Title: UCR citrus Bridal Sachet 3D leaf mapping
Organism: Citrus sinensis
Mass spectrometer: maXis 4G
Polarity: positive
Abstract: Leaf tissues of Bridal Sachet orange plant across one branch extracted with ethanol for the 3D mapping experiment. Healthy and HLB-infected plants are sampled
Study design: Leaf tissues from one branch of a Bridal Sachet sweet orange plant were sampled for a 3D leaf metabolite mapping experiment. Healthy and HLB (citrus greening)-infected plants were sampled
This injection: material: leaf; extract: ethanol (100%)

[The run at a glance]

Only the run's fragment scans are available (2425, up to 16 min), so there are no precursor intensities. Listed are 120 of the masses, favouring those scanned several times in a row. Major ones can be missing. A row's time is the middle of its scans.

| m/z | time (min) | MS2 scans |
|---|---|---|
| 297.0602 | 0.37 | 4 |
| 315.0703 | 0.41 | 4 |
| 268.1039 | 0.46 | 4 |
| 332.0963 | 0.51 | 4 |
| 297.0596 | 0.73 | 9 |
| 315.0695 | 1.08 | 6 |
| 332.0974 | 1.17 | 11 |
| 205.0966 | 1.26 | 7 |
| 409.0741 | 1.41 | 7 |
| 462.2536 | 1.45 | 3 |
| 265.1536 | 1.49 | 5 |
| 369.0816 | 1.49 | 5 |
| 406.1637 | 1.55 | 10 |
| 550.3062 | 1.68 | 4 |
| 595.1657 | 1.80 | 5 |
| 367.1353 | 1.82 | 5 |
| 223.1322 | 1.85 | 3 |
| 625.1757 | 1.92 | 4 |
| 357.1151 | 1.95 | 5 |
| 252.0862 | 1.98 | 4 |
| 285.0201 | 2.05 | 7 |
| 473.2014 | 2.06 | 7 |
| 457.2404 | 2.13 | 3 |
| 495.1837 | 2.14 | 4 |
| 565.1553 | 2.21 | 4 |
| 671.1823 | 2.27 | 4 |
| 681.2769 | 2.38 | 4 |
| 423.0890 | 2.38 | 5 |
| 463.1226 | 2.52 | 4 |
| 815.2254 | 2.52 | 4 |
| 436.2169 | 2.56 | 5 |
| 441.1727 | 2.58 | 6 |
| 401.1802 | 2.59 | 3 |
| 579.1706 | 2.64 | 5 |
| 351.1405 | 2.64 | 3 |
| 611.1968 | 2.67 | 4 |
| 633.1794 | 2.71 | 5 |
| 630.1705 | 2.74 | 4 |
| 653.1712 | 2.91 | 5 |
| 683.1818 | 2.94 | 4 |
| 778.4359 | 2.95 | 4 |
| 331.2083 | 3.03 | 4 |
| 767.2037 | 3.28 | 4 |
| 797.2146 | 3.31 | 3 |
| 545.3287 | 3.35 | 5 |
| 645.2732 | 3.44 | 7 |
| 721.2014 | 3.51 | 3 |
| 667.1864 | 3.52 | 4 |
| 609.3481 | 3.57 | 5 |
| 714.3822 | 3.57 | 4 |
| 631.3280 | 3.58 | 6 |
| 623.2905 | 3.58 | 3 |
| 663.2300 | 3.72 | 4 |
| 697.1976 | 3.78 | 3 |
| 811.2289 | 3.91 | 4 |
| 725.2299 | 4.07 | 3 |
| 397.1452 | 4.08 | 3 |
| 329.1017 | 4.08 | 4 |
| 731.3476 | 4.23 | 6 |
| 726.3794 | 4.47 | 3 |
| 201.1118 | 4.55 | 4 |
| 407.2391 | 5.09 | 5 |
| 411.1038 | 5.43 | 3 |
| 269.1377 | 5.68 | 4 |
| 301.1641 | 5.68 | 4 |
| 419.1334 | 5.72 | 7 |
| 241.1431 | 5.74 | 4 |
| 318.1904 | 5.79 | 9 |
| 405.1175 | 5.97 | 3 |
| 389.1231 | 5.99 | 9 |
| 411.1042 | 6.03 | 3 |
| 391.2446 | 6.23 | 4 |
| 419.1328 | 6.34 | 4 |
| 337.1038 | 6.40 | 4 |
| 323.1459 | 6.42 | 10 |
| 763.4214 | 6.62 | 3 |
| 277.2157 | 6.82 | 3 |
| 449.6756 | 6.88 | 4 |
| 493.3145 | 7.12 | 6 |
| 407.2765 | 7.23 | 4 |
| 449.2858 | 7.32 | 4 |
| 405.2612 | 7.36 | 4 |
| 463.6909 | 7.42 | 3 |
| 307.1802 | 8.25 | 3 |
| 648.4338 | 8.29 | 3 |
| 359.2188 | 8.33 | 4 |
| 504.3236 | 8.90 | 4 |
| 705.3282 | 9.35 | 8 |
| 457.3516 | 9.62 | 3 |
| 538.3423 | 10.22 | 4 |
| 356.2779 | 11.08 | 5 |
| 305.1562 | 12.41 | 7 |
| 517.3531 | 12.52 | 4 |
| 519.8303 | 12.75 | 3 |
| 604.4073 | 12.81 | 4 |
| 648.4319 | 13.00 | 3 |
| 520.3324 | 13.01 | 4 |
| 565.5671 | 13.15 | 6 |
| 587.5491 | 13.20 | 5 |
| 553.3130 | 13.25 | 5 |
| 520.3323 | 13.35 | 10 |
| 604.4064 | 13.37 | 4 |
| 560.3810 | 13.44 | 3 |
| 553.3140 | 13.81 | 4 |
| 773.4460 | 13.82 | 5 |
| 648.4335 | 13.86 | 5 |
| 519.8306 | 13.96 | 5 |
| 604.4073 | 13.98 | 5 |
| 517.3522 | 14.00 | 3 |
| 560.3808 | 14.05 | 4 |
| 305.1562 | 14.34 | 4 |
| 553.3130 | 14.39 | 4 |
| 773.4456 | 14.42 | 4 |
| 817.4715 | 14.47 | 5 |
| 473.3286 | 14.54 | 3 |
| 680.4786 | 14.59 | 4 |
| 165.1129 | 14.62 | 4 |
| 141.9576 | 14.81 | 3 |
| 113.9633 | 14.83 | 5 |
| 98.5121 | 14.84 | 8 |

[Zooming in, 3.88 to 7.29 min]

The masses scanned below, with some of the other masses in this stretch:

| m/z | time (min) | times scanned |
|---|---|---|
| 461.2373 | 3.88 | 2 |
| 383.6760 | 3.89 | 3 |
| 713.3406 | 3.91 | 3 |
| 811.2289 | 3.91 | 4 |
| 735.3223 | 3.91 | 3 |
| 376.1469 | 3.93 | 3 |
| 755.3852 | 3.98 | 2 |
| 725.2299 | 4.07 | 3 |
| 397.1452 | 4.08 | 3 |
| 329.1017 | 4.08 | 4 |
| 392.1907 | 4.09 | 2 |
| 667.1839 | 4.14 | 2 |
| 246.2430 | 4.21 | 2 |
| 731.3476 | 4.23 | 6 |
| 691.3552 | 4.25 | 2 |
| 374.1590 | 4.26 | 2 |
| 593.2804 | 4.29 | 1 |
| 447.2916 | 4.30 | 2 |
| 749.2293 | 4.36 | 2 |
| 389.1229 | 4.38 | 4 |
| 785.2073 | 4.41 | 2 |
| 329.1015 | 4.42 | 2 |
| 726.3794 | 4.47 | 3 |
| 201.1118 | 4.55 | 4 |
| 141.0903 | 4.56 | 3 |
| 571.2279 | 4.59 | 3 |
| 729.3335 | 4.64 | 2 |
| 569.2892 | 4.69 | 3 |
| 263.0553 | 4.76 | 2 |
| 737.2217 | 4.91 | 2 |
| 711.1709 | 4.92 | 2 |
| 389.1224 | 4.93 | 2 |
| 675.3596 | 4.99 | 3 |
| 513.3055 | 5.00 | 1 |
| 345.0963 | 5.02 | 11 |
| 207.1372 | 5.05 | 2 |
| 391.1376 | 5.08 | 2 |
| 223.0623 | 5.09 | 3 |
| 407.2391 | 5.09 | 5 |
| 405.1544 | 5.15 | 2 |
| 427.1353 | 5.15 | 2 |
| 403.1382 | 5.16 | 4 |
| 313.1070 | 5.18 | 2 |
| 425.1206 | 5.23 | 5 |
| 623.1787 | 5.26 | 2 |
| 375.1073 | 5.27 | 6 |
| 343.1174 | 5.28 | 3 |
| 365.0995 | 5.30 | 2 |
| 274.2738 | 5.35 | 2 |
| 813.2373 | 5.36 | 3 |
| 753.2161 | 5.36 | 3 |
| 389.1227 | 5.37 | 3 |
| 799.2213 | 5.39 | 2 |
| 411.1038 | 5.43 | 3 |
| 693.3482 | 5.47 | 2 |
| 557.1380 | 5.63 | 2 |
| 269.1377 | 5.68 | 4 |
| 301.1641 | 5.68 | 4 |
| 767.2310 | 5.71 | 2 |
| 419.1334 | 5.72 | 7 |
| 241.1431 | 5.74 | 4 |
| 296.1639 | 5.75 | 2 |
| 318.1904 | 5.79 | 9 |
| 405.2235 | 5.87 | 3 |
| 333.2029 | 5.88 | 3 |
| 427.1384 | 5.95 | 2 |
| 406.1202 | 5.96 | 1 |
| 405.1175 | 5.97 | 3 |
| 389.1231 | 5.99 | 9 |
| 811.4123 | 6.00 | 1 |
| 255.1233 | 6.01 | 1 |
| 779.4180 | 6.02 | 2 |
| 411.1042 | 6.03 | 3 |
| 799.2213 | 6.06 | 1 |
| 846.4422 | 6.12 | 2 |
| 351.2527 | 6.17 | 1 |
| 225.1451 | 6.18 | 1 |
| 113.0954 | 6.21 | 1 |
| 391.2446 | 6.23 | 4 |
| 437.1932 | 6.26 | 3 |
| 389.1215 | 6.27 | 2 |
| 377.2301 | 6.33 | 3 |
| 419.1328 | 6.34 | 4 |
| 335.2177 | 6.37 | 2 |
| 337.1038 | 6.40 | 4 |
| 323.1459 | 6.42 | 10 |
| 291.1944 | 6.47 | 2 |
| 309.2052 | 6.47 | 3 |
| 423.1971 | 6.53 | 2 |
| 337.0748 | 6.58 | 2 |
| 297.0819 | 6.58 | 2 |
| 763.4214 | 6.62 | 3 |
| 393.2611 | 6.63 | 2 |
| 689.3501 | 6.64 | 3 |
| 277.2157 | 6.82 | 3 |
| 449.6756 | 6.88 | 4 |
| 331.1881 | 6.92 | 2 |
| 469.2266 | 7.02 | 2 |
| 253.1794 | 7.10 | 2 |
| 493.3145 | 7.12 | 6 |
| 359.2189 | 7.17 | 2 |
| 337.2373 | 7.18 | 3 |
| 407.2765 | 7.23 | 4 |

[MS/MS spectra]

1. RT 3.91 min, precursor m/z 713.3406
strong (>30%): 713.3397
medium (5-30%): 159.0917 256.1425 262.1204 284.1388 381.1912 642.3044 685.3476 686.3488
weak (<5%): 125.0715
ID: Ion C37H45N8O7+, likely [M+H]+ of C37H44N8O7; structure open. Estimated probability 0.97. Likely class: Carboxylic acids and derivatives.
Candidates for C37H44N8O7 [M+H]+, with the chance of each:
CC1NC(=O)CNC(=O)CNC(=O)C(Cc2ccccc2)NC(=O)C(Cc2c[nH]c3ccccc23)NC(=O)C2CCCN2C(=O)C2CCCN2C1=O (in silico): 0.21
other: 0.79
Annotated peaks:
125.0715 C6H9N2O+
159.0917 C10H11N2+
256.1425 C15H18N3O+
262.1204 C18H16NO+
284.1388 C16H18N3O2+
642.3044 C34H40N7O6+ loss of C3H5NO
685.3476 C36H45N8O6+ loss of CO
713.3397 precursor

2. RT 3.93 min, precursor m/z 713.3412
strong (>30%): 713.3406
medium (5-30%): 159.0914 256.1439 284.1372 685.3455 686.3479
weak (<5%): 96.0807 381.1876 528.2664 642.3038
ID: Ion C37H45N8O7+, likely [M+H]+ of C37H44N8O7; structure open. Estimated probability 0.97. Likely class: Carboxylic acids and derivatives.
Candidates for C37H44N8O7 [M+H]+, with the chance of each:
CC1NC(=O)CNC(=O)CNC(=O)C(Cc2ccccc2)NC(=O)C(Cc2c[nH]c3ccccc23)NC(=O)C2CCCN2C(=O)C2CCCN2C1=O (in silico): 0.21
other: 0.79
Annotated peaks:
96.0807 C6H10N+
159.0914 C10H11N2+
256.1439 C15H18N3O+
284.1372 C16H18N3O2+
642.3038 C34H40N7O6+ loss of C3H5NO
685.3455 C36H45N8O6+ loss of CO
713.3406 precursor

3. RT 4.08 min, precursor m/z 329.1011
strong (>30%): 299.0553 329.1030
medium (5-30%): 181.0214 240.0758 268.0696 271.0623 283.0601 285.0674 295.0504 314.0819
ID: Ion C18H17O6+, likely [M+H]+ of C18H16O6; structure open. Estimated probability 0.91. Likely class: Flavonoids.
Candidates for C18H16O6 [M+H]+, with the chance of each:
4'-Hydroxy-5,6,7-trimethoxyflavone, COc1cc2oc(-c3ccc(O)cc3)cc(=O)c2c(OC)c1OC: 0.07
5-Hydroxy-7,8,4'-trimethoxyflavone, COc1ccc(-c2cc(=O)c3c(O)cc(OC)c(OC)c3o2)cc1: 0.05
other: 0.88
Annotated peaks:
283.0601 C16H11O5+ loss of C2H6O
299.0553 C16H11O6+ loss of C2H6
329.1030 precursor

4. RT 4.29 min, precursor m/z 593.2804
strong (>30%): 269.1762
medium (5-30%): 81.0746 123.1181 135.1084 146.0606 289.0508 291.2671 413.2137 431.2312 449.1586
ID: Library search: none. No confident formula. Precursor loses C6H12O6 to 413.2137, C12H20O10 to 269.1762.

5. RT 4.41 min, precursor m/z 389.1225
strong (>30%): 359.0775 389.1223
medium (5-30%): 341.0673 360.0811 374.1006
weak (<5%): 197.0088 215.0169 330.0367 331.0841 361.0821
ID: 5-Demethylnobiletin, COc1ccc(-c2cc(=O)c3c(O)c(OC)c(OC)c(OC)c3o2)cc1OC or a close isomer (C20H20O8, [M+H]+). Estimated probability 0.92. Likely class: Flavonoids.
Candidates for C20H20O8 [M+H]+, with the chance of each:
5-Demethylnobiletin, COc1ccc(-c2cc(=O)c3c(O)c(OC)c(OC)c(OC)c3o2)cc1OC: 0.23
UNII-8YB4C23QVN, COc1ccc(-c2cc(=O)c3c(OC)c(OC)c(O)c(OC)c3o2)cc1OC: 0.07
other: 0.70
Annotated peaks:
197.0088 C8H5O6+ loss of C12H16O2
215.0169 C8H7O7+ loss of C12H14O
341.0673 C18H13O7+
359.0775 C18H15O8+ loss of C2H6
389.1223 precursor

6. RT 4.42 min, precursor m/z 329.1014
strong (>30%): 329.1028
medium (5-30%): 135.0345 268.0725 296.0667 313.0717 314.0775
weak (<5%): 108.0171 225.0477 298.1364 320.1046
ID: Ion C18H17O6+, likely [M+H]+ of C18H16O6; structure open. Estimated probability 0.95. Likely class: Flavonoids.
Candidates for C18H16O6 [M+H]+, with the chance of each:
COc1ccc(-c2cc(=O)c3c(OC)c(O)c(OC)cc3o2)cc1: 0.08
COc1cc(-c2cc(=O)c3c(O)cccc3o2)cc(OC)c1OC: 0.06
COc1cc(OC)c2c(=O)c(O)c(-c3ccccc3)oc2c1OC: 0.05
Alnustin, COc1cc2oc(-c3ccccc3)c(OC)c(=O)c2c(O)c1OC: 0.05
other: 0.76
Annotated peaks:
313.0717 C17H13O6+ loss of CH4
329.1028 precursor

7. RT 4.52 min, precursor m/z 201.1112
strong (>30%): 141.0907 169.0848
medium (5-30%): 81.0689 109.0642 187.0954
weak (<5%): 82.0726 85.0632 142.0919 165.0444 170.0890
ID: Ion C10H17O4+, likely [M+H]+ of C10H16O4; structure open. Estimated probability 0.99.
Candidates for C10H16O4 [M+H]+, with the chance of each:
dimethyl cyclohexanedicarboxylate, COC(=O)C1CCC(C(=O)OC)CC1: 0.21
dimethyl cyclohexane-1,1-dicarboxylate, COC(=O)C1(C(=O)OC)CCCCC1: 0.08
dimethyl (1R,2R)-cyclohexane-1,2-dicarboxylate, COC(=O)C1CCCCC1C(=O)OC: 0.04
dimethyl 3-methylcyclopentane-1,1-dicarboxylate, COC(=O)C1(C(=O)OC)CCC(C)C1: 0.04
other: 0.63
Annotated peaks:
81.0689 C6H9+ loss of C4H8O4
85.0632 C5H9O+ loss of C5H8O3
109.0642 C7H9O+ loss of C3H8O3
141.0907 C8H13O2+ loss of C2H4O2
169.0848 C9H13O3+ loss of CH4O
187.0954 C9H15O4+ loss of CH2

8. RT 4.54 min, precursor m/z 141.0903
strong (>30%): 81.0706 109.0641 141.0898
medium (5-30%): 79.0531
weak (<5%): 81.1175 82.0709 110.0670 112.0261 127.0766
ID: The ion is C8H13O2+. Estimated probability 1.00.
Annotated peaks:
79.0531 C6H7+ loss of C2H6O2
81.0706 C6H9+ loss of C2H4O2
109.0641 C7H9O+ loss of CH4O
141.0898 precursor

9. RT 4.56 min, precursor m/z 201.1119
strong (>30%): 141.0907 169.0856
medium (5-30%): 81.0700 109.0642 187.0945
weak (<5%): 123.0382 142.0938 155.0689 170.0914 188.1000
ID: Ion C10H17O4+, likely [M+H]+ of C10H16O4; structure open. Estimated probability 0.98.
Candidates for C10H16O4 [M+H]+, with the chance of each:
dimethyl cyclohexanedicarboxylate, COC(=O)C1CCC(C(=O)OC)CC1: 0.21
dimethyl cyclohexane-1,1-dicarboxylate, COC(=O)C1(C(=O)OC)CCCCC1: 0.08
dimethyl (1R,2R)-cyclohexane-1,2-dicarboxylate, COC(=O)C1CCCCC1C(=O)OC: 0.04
dimethyl 3-methylcyclopentane-1,1-dicarboxylate, COC(=O)C1(C(=O)OC)CCC(C)C1: 0.04
other: 0.63
Annotated peaks:
81.0700 C6H9+ loss of C4H8O4
109.0642 C7H9O+ loss of C3H8O3
141.0907 C8H13O2+ loss of C2H4O2
155.0689 C8H11O3+ loss of C2H6O
169.0856 C9H13O3+ loss of CH4O
187.0945 C9H15O4+ loss of CH2

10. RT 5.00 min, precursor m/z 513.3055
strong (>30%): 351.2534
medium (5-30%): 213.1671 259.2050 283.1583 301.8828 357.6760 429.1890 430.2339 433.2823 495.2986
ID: Tentative composition C27H45O9+. Estimated probability 0.60.
Annotated peaks:
259.2050 C18H27O+
351.2534 C21H35O4+ loss of C6H10O5

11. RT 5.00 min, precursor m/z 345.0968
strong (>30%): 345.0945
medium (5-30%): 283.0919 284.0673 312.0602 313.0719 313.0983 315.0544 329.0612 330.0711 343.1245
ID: Ion C18H17O7+, likely [M+H]+ of C18H16O7; structure open.

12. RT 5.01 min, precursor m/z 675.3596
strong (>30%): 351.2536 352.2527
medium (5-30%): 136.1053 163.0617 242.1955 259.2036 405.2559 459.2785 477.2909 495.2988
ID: Tentative composition C33H55O14+. This scan alone may not settle the call. Estimated probability 0.75.
Annotated peaks:
259.2036 C18H27O+
351.2536 C21H35O4+
459.2785 C20H43O11+

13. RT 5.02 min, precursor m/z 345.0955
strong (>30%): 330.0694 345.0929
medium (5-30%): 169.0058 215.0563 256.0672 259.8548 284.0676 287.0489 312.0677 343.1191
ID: Ion C18H17O7+, likely [M+H]+ of C18H16O7; structure open.

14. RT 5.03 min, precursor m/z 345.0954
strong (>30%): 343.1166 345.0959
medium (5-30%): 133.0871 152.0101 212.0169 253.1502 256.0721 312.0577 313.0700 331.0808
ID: The ion is C18H17O7+. This scan alone may not settle the call.

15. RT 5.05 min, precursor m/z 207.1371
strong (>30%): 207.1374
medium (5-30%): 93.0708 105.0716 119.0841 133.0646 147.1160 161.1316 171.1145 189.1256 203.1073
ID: The ion is C13H19O2+. Estimated probability 0.97.
Annotated peaks:
93.0708 C7H9+ loss of C6H10O2
119.0841 C9H11+ loss of C4H8O2
133.0646 C9H9O+ loss of C4H10O
147.1160 C11H15+ loss of C2H4O2
161.1316 C12H17+ loss of CH2O2
171.1145 C13H15+ loss of 2 H2O
189.1256 C13H17O+ loss of H2O
207.1374 precursor

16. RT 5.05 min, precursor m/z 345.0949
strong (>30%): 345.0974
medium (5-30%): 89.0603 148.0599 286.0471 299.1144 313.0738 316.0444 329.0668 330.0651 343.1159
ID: Ion C18H17O7+, likely [M+H]+ of C18H16O7; structure open.

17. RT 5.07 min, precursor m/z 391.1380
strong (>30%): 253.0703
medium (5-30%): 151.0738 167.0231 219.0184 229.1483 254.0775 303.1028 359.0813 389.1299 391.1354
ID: Tentative composition C20H23O8+. This scan alone may not settle the call. Estimated probability 0.86.
Annotated peaks:
151.0738 C9H11O2+
253.0703 C12H13O6+ loss of C8H10O2

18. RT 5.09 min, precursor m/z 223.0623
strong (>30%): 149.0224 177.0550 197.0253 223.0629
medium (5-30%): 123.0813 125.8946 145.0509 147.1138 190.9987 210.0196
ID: Reads as calcium adduct ion (CaC10H15O3+). This scan alone may not settle the call. Estimated probability 0.78.

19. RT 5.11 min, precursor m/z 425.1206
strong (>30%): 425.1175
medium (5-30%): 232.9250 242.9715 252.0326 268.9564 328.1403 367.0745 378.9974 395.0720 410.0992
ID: Tentative composition C21H22NaO8+.

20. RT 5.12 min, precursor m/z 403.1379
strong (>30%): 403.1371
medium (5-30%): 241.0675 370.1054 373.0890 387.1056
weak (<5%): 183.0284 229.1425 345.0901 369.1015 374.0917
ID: Ion C21H23O8+, likely [M+H]+ of C21H22O8; structure open. Estimated probability 0.90. Likely class: Flavonoids.
Candidates for C21H22O8 [M+H]+, with the chance of each:
Hexamethylquercetagetin, COc1ccc(-c2oc3cc(OC)c(OC)c(OC)c3c(=O)c2OC)cc1OC: 0.07
5,6,8,3',4',5'-Hexamethoxyflavone, COc1cc(-c2cc(=O)c3c(OC)c(OC)cc(OC)c3o2)cc(OC)c1OC: 0.03
other: 0.90
Annotated peaks:
183.0284 C8H7O5+
241.0675 C11H13O6+ loss of C10H10O2
373.0890 C19H17O8+ loss of C2H6
387.1056 C20H19O8+ loss of CH4
403.1371 precursor

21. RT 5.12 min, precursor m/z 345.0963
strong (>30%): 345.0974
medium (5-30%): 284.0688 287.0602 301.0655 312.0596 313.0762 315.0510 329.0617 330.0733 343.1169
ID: The ion is C18H17O7+. Estimated probability 1.00. Likely class: Flavonoids.
Candidates for C18H16O7 [M+H]+, with the chance of each:
Cirsilineol, COc1cc(-c2cc(=O)c3c(O)c(OC)c(OC)cc3o2)ccc1O: 0.07
Eupatorin, COc1ccc(-c2cc(=O)c3c(O)c(OC)c(OC)cc3o2)cc1O: 0.03
Ayanin, COc1cc(O)c2c(=O)c(OC)c(-c3ccc(OC)c(O)c3)oc2c1: 0.03
other: 0.87
Annotated peaks:
315.0510 C16H11O7+ loss of C2H6
329.0617 C17H13O7+ loss of CH4
345.0974 precursor

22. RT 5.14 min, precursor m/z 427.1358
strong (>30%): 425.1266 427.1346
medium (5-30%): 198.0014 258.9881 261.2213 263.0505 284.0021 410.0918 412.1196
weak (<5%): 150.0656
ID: Tentative composition C21H24NaO8+. This scan alone may not settle the call.

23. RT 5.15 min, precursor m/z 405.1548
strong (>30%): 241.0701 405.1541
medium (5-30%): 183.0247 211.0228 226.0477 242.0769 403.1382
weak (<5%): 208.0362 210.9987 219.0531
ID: Ion C21H25O8+, likely [M+H]+ of C21H24O8; structure open. Estimated probability 0.94.
Candidates for C21H24O8 [M+H]+, with the chance of each:
Citromitin, COc1ccc(C2CC(=O)c3c(OC)c(OC)c(OC)c(OC)c3O2)cc1OC: 0.41
COc1c(C)cc(C2CC(=O)c3c(OC)c(OC)c(OC)c(OC)c3O2)cc1O: 0.05
COc1ccc(C=CC(=O)c2c(O)c(OC)c(OC)c(OC)c2OC)cc1OC: 0.05
other: 0.49
Annotated peaks:
211.0228 C9H7O6+ loss of C12H18O2
241.0701 C11H13O6+ loss of C10H12O2
405.1541 precursor

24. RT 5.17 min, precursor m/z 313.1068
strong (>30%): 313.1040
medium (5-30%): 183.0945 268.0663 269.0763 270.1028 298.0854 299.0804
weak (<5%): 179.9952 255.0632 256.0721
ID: Ion C18H17O5+, likely [M+H]+ of C18H16O5; structure open.

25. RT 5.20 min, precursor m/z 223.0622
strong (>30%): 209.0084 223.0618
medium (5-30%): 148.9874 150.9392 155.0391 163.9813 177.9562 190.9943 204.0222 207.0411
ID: Reads as iron adduct ion (FeC7H19O4+). This scan alone may not settle the call. Estimated probability 0.77.

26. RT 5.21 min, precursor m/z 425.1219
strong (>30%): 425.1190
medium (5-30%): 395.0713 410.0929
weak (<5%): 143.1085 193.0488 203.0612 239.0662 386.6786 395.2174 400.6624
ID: Comes out with scan 20, and the two masses fit one molecule, C21H22O8, as [M+H]+ there and [M+Na]+ here. The ion is then C21H22NaO8+.
Candidates for C21H22O8 [M+Na]+, with the chance of each:
COc1ccc(OC)c(-c2cc(=O)c3c(OC)c(OC)c(OC)c(OC)c3o2)c1: 0.04
Nobiletin, COc1ccc(-c2cc(=O)c3c(OC)c(OC)c(OC)c(OC)c3o2)cc1OC: 0.04
Hexamethylquercetagetin, COc1ccc(-c2oc3cc(OC)c(OC)c(OC)c3c(=O)c2OC)cc1OC: 0.03
other: 0.89
Annotated peaks:
193.0488 C10H9O4+
239.0662 C13H12NaO3+ loss of C8H10O5
395.0713 C19H16NaO8+ loss of C2H6
425.1190 precursor

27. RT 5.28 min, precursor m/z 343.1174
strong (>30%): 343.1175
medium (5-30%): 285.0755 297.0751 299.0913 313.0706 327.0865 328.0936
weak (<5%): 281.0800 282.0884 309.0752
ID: Neutral formula C19H18O6 ([M+H]+); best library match Scutellarein tetramethyl ether, SMILES c1(=O)cc(-c2ccc(OC)cc2)oc2cc(OC)c(OC)c(OC)c12. Belongs to Phenylpropanoids and polyketides / Flavonoids.
Annotated peaks:
281.0800 C17H13O4+ loss of C2H6O2
285.0755 C16H13O5+ loss of C3H6O
297.0751 C17H13O5+ loss of C2H6O
299.0913 C17H15O5+ loss of C2H4O
309.0752 C18H13O5+
313.0706 C17H13O6+ loss of C2H6
327.0865 C18H15O6+ loss of CH4
343.1175 precursor

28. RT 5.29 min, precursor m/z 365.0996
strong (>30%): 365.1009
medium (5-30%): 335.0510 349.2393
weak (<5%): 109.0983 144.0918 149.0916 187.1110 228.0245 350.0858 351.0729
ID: Appears at about the same time as scan 27, and together they fit one molecule, C19H18O6, as [M+H]+ there and [M+Na]+ here. The ion is then C19H18NaO6+.
Candidates for C19H18O6 [M+Na]+, with the chance of each:
zapotin, COc1cccc(OC)c1-c1cc(=O)c2c(OC)c(OC)ccc2o1: 0.21
other: 0.79
Annotated peaks:
187.1110 C13H15O+ loss of C6H3NaO5
335.0510 C17H12NaO6+ loss of C2H6
365.1009 precursor

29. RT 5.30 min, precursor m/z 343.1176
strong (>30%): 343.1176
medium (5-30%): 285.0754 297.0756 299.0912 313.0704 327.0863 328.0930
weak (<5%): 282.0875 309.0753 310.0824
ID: Level 2: Scutellarein tetramethyl ether | C19H18O6 | [M+H]+ | COc1ccc(-c2cc(=O)c3c(OC)c(OC)c(OC)cc3o2)cc1. Belongs to Flavonoids.
Annotated peaks:
285.0754 C16H13O5+ loss of C3H6O
297.0756 C17H13O5+ loss of C2H6O
299.0912 C17H15O5+ loss of C2H4O
309.0753 C18H13O5+
313.0704 C17H13O6+ loss of C2H6
327.0863 C18H15O6+ loss of CH4
343.1176 precursor

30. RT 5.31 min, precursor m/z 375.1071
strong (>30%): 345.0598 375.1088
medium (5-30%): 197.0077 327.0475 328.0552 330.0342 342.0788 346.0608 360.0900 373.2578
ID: Ion C19H19O8+, likely [M+H]+ of C19H18O8; structure open. Estimated probability 0.87. Likely class: Flavonoids. This scan alone may not settle the call.
Candidates for C19H18O8 [M+H]+, with the chance of each:
Ternatin, COc1cc(-c2oc3c(OC)c(OC)cc(O)c3c(=O)c2OC)ccc1O: 0.06
8-Methoxycirsilineol, COc1cc(-c2cc(=O)c3c(O)c(OC)c(OC)c(OC)c3o2)ccc1O: 0.04
Calycopterin, COc1c(OC)c(O)c2c(=O)c(OC)c(-c3ccc(O)cc3)oc2c1OC: 0.03
skullcapflavone II, COc1cccc(O)c1-c1cc(=O)c2c(O)c(OC)c(OC)c(OC)c2o1: 0.03
other: 0.84
Annotated peaks:
197.0077 C8H5O6+ loss of C11H14O2
327.0475 C17H11O7+
345.0598 C17H13O8+ loss of C2H6
375.1088 precursor

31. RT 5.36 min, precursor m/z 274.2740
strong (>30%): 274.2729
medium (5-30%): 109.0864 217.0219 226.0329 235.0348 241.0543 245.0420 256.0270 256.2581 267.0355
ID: The ion is C16H36NO2+. This scan alone may not settle the call.

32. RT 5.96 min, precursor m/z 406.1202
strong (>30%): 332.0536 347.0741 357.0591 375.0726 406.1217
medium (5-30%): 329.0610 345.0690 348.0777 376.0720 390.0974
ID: Ion C20H21O9+, likely [M+H]+ of C20H20O9; structure open. What was isolated is the M+1 isotope of that ion. Estimated probability 0.86.

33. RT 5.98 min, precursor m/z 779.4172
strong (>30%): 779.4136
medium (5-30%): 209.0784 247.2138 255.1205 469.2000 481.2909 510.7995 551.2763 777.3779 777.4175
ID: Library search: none. No confident formula.

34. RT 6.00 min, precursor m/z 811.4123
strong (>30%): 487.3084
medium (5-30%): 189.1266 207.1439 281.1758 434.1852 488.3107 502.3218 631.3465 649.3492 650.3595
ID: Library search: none. No confident formula. Precursor loses C6H12O6 to 631.3465, C12H20O10 to 487.3084.

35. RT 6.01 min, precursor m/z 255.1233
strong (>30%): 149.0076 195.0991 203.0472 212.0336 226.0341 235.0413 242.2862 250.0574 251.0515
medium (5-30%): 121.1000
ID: The ion is C13H19O5+. This scan alone may not settle the call. Much of the strong signal is not assigned to this ion.

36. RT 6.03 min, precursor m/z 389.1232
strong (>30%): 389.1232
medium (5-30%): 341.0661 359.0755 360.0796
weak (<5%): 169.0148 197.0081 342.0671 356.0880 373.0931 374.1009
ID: C20H20O8, seen as [M+H]+. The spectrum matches 5-Demethylnobiletin, COc1ccc(-c2cc(=O)c3c(O)c(OC)c(OC)c(OC)c3o2)cc1OC (MSI level 2). Belongs to Phenylpropanoids and polyketides > Flavonoids.
Annotated peaks:
197.0081 C8H5O6+ loss of C12H16O2
341.0661 C18H13O7+
359.0755 C18H15O8+ loss of C2H6
373.0931 C19H17O8+ loss of CH4
389.1232 precursor

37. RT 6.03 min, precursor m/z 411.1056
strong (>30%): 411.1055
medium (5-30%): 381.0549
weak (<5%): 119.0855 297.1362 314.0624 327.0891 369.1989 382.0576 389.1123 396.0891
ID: Comes out with scan 36, and the two masses fit one molecule, C20H20O8, as [M+H]+ there and [M+Na]+ here. The ion is then C20H20NaO8+.

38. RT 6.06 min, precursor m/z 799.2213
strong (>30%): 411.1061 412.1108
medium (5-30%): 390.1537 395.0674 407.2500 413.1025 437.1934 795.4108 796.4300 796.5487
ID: Elutes with scan 36, and together they fit one molecule, C20H20O8, as [M+H]+ there and [2M+Na]+ here. The ion is then C40H40NaO16+.

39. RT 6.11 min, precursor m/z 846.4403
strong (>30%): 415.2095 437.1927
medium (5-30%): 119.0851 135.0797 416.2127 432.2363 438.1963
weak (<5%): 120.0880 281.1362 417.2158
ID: Tentative composition C48H64NO12+. Another ion of the same compound would help confirm this. Estimated probability 0.76.
Annotated peaks:
119.0851 C9H11+
135.0797 C9H11O+
281.1362 C15H21O5+
415.2095 C24H31O6+
432.2363 C24H34NO6+
437.1927 C26H29O6+

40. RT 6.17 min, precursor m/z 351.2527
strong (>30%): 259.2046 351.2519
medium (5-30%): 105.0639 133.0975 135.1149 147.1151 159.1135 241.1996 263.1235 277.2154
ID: Tentative composition C21H35O4+.

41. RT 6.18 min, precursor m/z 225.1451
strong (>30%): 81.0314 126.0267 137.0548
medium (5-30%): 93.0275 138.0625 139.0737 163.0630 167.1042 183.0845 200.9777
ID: Ion C11H22NaO3+, likely [M+Na]+ of C11H22O3; structure open. Another ion of the same compound would help confirm this. Estimated probability 0.89.
Annotated peaks:
81.0314 C3H6NaO+ loss of C8H16O2
167.1042 C8H16NaO2+ loss of C3H6O

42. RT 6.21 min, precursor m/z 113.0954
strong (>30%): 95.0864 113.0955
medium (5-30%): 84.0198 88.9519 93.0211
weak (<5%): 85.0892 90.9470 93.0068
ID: Ion C7H13O+, likely [M+H]+ of C7H12O; structure open. Estimated probability 0.80.
Candidates for C7H12O [M+H]+, with the chance of each:
2-methylcyclohexanone, CC1CCCCC1=O: 0.21
4-methylcyclohexanone, CC1CCC(=O)CC1: 0.09
4-Heptenal, CCC=CCCC=O: 0.05
3-methylcyclohexanone, CC1CCCC(=O)C1: 0.04
5-Methyl-5-hexen-2-one, C=C(C)CCC(C)=O: 0.03
other: 0.58
Annotated peaks:
95.0864 C7H11+ loss of H2O
113.0955 precursor

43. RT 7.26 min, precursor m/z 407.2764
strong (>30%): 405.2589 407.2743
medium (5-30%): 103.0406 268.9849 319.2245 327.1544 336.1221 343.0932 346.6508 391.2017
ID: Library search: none. No confident formula.

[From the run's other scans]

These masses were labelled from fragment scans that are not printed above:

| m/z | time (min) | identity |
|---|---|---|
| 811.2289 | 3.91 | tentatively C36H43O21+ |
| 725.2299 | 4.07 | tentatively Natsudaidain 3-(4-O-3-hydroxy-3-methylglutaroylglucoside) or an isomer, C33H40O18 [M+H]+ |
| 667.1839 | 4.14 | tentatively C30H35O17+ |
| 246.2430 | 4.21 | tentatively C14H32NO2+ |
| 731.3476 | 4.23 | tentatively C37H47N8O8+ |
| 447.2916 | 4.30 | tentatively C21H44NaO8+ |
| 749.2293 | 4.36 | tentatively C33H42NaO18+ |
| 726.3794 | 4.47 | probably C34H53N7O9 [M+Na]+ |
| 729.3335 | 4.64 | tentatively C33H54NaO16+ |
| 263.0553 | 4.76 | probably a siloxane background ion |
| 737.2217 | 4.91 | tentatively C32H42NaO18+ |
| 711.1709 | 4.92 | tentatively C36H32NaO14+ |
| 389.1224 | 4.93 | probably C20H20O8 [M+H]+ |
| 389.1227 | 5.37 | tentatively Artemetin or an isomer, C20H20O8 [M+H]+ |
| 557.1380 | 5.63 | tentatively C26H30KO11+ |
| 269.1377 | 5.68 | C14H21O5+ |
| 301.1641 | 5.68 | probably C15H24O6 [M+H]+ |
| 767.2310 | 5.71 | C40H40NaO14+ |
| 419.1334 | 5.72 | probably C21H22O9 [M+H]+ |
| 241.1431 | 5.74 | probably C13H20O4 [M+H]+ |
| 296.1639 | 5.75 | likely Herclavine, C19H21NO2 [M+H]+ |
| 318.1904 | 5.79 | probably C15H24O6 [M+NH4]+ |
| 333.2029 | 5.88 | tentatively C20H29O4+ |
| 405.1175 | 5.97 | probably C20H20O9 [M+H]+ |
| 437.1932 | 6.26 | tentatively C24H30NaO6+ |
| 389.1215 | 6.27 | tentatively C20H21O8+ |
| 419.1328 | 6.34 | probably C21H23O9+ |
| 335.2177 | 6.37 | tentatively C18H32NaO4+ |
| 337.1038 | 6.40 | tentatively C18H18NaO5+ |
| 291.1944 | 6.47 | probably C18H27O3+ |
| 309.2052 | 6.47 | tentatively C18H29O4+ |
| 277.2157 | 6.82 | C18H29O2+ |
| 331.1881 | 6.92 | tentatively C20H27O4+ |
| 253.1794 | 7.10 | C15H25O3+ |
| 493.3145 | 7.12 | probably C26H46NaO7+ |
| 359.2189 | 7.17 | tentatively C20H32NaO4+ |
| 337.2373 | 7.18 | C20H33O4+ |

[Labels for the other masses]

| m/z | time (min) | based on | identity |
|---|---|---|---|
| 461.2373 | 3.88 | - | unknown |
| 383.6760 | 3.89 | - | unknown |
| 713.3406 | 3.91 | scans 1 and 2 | probably C37H44N8O7 [M+H]+ |
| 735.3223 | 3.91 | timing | probably [M+Na]+ of the molecule that gives 713.3406 (C37H44N8O7) |
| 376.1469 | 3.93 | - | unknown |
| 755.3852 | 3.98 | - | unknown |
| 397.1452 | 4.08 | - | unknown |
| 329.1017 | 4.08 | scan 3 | probably C18H16O6 [M+H]+ |
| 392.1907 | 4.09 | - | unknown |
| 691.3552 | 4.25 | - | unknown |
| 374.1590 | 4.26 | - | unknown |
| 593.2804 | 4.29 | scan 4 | unknown |
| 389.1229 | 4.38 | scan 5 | 5-Demethylnobiletin or an isomer, C20H20O8 [M+H]+ |
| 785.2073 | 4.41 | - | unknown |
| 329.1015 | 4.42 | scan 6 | probably C18H16O6 [M+H]+ |
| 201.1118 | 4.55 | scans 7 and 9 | probably C10H16O4 [M+H]+ |
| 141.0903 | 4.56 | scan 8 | C8H13O2+ |
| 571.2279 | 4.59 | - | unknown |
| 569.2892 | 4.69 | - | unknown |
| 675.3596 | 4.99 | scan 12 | tentatively C33H55O14+ |
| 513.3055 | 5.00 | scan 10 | tentatively C27H45O9+ |
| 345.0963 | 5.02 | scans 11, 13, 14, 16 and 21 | probably C18H16O7 [M+H]+ |
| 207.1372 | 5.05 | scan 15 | C13H19O2+ |
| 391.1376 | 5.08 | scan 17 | tentatively C20H23O8+ |
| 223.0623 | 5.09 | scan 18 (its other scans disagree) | probably a calcium adduct ion |
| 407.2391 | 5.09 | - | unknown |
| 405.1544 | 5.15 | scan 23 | probably C21H24O8 [M+H]+ |
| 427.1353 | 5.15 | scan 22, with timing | probably [M+Na]+ of the molecule that gives 405.1544 (C21H24O8) |
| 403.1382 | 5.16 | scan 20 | probably C21H22O8 [M+H]+ |
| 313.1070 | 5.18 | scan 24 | probably C18H16O5 [M+H]+ |
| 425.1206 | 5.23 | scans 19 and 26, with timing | probably [M+Na]+ of the molecule that gives 403.1382 (C21H22O8) |
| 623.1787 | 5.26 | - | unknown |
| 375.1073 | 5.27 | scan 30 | probably C19H18O8 [M+H]+ |
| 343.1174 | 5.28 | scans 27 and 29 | putatively Scutellarein tetramethyl ether, C19H18O6 [M+H]+ |
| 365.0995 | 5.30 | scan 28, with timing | probably [M+Na]+ of the molecule that gives 343.1174 (putatively Scutellarein tetramethyl ether) |
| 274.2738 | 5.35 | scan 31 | probably C16H36NO2+ |
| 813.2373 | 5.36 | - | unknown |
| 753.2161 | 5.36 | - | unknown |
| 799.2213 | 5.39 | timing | probably [2M+Na]+ of the molecule that gives 389.1227 (tentatively Artemetin or an isomer) |
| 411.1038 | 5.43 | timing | probably [M+Na]+ of the molecule that gives 389.1227 (tentatively Artemetin or an isomer) |
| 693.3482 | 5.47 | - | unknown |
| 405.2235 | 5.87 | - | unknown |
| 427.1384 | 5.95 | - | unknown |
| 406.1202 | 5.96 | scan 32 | perhaps an isotope peak of C20H21O9+ |
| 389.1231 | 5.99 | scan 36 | putatively 5-Demethylnobiletin, C20H20O8 [M+H]+ |
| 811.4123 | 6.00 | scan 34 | unknown |
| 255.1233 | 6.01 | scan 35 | probably C13H19O5+ (the spectrum may be mixed) |
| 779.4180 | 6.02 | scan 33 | unknown |
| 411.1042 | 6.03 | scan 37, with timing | probably [M+Na]+ of the molecule that gives 389.1231 (putatively 5-Demethylnobiletin) |
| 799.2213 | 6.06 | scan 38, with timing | probably [2M+Na]+ of the molecule that gives 389.1231 (putatively 5-Demethylnobiletin) |
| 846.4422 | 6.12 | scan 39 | tentatively C48H64NO12+ |
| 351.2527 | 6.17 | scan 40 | tentatively C21H35O4+ |
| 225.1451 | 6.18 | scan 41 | probably C11H22O3 [M+Na]+ |
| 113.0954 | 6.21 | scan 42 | probably C7H12O [M+H]+ |
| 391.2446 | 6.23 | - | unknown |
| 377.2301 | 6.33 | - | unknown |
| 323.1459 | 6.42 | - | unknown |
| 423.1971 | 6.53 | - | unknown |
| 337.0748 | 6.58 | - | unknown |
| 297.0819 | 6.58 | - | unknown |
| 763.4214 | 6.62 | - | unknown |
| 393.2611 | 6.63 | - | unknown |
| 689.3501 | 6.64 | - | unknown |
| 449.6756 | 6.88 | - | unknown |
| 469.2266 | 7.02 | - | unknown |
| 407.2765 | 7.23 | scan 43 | unknown |

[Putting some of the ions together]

- At 3.91 min, 2 masses probably come from one molecule, C37H44N8O7: 713.3406 [M+H]+ and 735.3223 [M+Na]+.
- At 5.15 min, 2 masses probably come from one molecule, C21H24O8: 405.1544 [M+H]+ and 427.1353 [M+Na]+.
- At 5.16 min, 2 masses probably come from one molecule, C21H22O8: 403.1382 [M+H]+ and 425.1206 [M+Na]+.
- At 5.28 min, 2 masses probably come from one molecule, putatively Scutellarein tetramethyl ether (C19H18O6): 343.1174 [M+H]+ and 365.0995 [M+Na]+.
- At 5.37 min, 3 masses probably come from one molecule, tentatively Artemetin or an isomer (C20H20O8): 389.1227 [M+H]+, 411.1038 [M+Na]+ and 799.2213 [2M+Na]+.
- At 5.99 min, 3 masses probably come from one molecule, putatively 5-Demethylnobiletin (C20H20O8): 389.1231 [M+H]+, 411.1042 [M+Na]+ and 799.2213 [2M+Na]+.